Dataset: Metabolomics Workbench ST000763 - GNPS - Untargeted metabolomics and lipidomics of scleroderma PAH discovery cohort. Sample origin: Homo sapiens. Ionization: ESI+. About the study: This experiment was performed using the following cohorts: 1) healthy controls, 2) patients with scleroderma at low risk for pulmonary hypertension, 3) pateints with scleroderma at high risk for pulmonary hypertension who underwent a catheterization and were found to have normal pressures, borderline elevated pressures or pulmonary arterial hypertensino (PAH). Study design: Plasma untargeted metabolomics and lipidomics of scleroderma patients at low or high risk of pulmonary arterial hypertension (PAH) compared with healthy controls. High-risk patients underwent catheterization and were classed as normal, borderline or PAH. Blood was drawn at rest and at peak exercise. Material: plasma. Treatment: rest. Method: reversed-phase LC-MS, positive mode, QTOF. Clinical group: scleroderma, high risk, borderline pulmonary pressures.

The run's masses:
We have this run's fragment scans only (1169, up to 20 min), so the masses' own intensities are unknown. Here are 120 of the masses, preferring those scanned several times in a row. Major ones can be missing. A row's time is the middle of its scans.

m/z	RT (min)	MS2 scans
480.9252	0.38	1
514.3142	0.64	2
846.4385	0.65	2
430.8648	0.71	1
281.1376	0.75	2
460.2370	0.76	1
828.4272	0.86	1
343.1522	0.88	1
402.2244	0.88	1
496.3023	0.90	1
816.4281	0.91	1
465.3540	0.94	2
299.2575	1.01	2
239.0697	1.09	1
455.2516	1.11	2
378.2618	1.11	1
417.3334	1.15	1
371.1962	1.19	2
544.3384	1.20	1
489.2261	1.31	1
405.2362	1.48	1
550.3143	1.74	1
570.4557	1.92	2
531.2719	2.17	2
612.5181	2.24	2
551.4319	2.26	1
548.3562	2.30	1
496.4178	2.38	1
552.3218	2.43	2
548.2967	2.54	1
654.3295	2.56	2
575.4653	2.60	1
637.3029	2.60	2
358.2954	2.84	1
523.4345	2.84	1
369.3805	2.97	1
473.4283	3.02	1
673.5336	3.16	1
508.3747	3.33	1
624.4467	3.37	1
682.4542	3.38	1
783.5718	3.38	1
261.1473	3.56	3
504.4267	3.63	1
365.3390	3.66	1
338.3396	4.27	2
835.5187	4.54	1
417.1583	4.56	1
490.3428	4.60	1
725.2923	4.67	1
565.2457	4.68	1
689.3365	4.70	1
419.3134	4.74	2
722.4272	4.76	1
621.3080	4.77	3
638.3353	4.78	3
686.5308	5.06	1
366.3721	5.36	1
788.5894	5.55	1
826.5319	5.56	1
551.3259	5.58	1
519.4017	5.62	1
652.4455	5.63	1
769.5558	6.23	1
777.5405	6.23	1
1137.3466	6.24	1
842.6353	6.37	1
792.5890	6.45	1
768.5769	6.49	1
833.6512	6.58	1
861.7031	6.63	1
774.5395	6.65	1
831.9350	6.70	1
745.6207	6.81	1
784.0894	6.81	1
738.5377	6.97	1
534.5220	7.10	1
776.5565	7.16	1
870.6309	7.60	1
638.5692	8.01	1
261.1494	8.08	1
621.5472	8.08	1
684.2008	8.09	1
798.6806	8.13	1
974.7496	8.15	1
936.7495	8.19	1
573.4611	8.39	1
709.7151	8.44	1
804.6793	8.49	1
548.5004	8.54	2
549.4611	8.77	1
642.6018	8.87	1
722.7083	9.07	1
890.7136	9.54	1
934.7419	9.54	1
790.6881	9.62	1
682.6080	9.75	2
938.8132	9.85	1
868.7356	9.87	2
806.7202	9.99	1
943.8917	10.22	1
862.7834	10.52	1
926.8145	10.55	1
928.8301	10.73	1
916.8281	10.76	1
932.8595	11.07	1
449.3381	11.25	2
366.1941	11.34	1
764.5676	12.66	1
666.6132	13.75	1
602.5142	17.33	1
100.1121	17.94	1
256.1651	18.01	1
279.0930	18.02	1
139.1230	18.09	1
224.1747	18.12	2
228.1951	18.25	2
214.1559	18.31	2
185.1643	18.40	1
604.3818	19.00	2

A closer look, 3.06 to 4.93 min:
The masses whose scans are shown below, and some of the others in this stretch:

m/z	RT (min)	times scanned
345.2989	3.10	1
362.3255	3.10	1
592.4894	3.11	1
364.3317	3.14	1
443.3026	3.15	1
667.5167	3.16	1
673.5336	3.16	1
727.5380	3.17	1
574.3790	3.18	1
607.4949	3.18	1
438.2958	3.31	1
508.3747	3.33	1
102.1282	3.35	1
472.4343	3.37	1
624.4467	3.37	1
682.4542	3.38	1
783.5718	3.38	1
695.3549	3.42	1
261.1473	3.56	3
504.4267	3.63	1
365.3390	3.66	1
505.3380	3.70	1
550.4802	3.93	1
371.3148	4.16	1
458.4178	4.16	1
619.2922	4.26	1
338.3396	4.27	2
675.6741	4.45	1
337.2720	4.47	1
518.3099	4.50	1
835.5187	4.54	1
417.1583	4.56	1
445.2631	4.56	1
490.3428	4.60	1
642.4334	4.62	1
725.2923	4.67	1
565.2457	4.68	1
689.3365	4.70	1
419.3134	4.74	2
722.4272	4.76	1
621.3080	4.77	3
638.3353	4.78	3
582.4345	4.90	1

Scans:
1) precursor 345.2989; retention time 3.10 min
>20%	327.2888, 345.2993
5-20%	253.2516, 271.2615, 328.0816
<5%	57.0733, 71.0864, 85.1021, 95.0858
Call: Tentatively the lipid MG 17:0 (C20H40O4, [M+H]+).
Peaks:
  253.2516 = C17H33O+
  271.2615 = C17H35O2+
  327.2888 = C20H39O3+
  345.2993 = precursor

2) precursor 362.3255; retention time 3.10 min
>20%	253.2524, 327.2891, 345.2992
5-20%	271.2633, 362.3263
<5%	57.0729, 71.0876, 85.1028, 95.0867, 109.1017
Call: Appears at about the same time as scan 1, and the two masses fit one molecule, C20H40O4, as [M+H]+ there and [M+NH4]+ here. Probably MG 17:0, C20H40O4, as [M+NH4]+.
Peaks:
  253.2524 = C17H33O+
  271.2633 = C17H35O2+
  327.2891 = C20H39O3+
  345.2992 = C20H41O4+
  362.3263 = precursor

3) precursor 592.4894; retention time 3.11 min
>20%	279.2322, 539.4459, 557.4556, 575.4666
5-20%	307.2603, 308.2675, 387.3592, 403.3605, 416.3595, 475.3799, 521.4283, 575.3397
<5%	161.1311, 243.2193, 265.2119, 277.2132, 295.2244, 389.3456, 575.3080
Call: Losses from the precursor: NH3 to 575.4666, H2O + NH3 to 557.4556. Tentative formulas, best first: C34H67NNaO5+ 0.09.

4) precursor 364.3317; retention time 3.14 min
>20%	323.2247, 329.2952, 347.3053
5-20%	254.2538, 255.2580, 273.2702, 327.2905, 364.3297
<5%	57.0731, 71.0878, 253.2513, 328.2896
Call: Losses from the precursor: NH3 to 347.3053, H2O + NH3 to 329.2952.

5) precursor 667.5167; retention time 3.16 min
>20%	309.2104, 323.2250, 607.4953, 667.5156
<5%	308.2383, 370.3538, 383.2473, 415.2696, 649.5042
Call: Losses from the precursor: C2H4O2 to 607.4953. Tentative formulas, best first: C38H72N2O5P+ 0.11.

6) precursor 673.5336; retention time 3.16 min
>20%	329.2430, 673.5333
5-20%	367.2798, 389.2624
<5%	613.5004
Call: Tentative formulas, best first: C37H73N2O8+ 0.23.

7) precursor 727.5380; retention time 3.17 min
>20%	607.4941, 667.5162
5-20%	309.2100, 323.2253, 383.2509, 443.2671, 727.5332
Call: Losses from the precursor: C2H4O2 to 667.5162. Tentative formulas, best first: C38H81O8P2+ 0.22; C40H76N2O7P+ 0.13.

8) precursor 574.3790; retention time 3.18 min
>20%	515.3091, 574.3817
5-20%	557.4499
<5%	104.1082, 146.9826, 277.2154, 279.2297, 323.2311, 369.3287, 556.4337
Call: Ion C28H58NNaO7P+, likely [M+Na]+ of C28H58NO7P; structure open. Likely class: Glycerophospholipids.
Peaks:
  146.9826 = C2H5NaO4P+
  515.3091 = C25H49NaO7P+
  574.3817 = precursor

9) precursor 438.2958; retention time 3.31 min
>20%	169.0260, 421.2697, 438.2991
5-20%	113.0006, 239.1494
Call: Losses from the precursor: NH3 to 421.2697. Tentative formulas, best first: C21H45NO6P+ 0.81; C26H41NNaO3+ 0.09. If C21H45NO6P+: peaks explained: 421.2697 C21H42O6P+, 169.0260 C4H10O5P+, 113.0006 CH6O4P+.

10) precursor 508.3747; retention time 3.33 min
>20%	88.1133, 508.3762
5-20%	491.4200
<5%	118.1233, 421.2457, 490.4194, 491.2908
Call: Best ion formula, uncertain: C28H55KNO4+. Another ion of the same compound would help confirm this.

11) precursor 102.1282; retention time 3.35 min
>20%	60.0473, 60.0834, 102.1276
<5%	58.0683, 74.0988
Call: Best ion formula, uncertain: C6H16N+.

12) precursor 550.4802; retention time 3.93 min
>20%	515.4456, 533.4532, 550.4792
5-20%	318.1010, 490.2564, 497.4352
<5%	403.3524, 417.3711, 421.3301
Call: Ion C34H64NO4+, likely [M+NH4]+ of C34H60O4; structure open. Likely class: Fatty Acyls.
Peaks:
  417.3711 = C28H49O2+
  421.3301 = C26H45O4+
  497.4352 = C34H57O2+
  515.4456 = C34H59O3+
  533.4532 = C34H61O4+
  550.4792 = precursor

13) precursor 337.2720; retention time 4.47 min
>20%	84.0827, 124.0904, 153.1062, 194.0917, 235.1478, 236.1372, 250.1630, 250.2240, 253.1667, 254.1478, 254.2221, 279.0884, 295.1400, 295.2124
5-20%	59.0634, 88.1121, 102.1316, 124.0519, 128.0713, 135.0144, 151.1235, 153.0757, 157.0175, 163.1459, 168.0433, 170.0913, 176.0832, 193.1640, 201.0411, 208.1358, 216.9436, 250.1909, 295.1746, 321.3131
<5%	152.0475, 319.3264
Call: Fragments with one fitting formula: 128.0713 C6H10NO2+, 88.1121 C5H14N+.

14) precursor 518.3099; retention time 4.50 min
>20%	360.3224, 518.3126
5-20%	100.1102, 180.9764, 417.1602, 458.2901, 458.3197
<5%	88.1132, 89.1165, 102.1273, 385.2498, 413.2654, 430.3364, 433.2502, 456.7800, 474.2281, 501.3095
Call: Losses from the precursor: C2H4O2 to 458.2901. Fragments with one fitting formula: 102.1273 C6H16N+.

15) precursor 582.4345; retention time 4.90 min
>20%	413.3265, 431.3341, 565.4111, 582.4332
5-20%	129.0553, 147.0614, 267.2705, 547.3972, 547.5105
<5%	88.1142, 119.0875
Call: Best ion formula, uncertain: C33H60NO7+.
Peaks:
  129.0553 = C6H9O3+
  413.3265 = C24H45O5+
  431.3341 = C24H47O6+
  547.3972 = C33H55O6+
  565.4111 = C33H57O7+
  582.4332 = precursor

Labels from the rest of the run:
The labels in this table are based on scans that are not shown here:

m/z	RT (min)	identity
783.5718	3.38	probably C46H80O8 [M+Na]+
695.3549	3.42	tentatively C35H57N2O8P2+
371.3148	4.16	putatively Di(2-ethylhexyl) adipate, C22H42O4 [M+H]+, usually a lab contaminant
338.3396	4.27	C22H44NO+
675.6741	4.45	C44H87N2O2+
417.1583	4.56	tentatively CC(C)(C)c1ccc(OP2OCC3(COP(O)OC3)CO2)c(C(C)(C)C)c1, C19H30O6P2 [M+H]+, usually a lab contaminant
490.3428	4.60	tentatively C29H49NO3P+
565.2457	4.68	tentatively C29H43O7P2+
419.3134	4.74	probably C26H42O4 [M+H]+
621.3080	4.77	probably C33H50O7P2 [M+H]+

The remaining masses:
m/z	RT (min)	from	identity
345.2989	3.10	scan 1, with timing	probably [M+H]+ of the molecule that gives 362.3255 (likely MG 17:0)
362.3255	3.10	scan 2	likely MG 17:0, C20H40O4 [M+NH4]+
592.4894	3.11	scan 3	no label
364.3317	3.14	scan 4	no label
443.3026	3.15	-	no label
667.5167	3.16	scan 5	no label
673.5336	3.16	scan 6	no label
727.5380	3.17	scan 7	no label
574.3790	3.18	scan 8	probably C28H58NO7P [M+Na]+
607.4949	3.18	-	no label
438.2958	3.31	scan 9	no label
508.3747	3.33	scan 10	tentatively C28H55KNO4+
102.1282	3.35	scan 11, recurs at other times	tentatively C6H16N+ (perhaps background, or a peak's tail)
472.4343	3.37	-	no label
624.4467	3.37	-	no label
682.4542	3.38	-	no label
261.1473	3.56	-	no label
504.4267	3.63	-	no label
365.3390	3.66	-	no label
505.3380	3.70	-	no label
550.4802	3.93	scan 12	probably C34H60O4 [M+NH4]+
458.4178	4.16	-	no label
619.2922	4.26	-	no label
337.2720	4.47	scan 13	no label
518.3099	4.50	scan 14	no label
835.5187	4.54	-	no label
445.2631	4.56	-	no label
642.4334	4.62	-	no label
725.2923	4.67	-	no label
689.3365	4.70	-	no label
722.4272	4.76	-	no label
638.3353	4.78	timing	probably [M+NH4]+ of the molecule that gives 621.3080 (C33H50O7P2)
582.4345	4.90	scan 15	tentatively C33H60NO7+

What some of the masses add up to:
- At 3.10 min, 2 masses probably come from one molecule, likely MG 17:0 (C20H40O4): 362.3255 [M+NH4]+ and 345.2989 [M+H]+.
- At 4.77 min, 2 masses probably come from one molecule, C33H50O7P2: 621.3080 [M+H]+ and 638.3353 [M+NH4]+.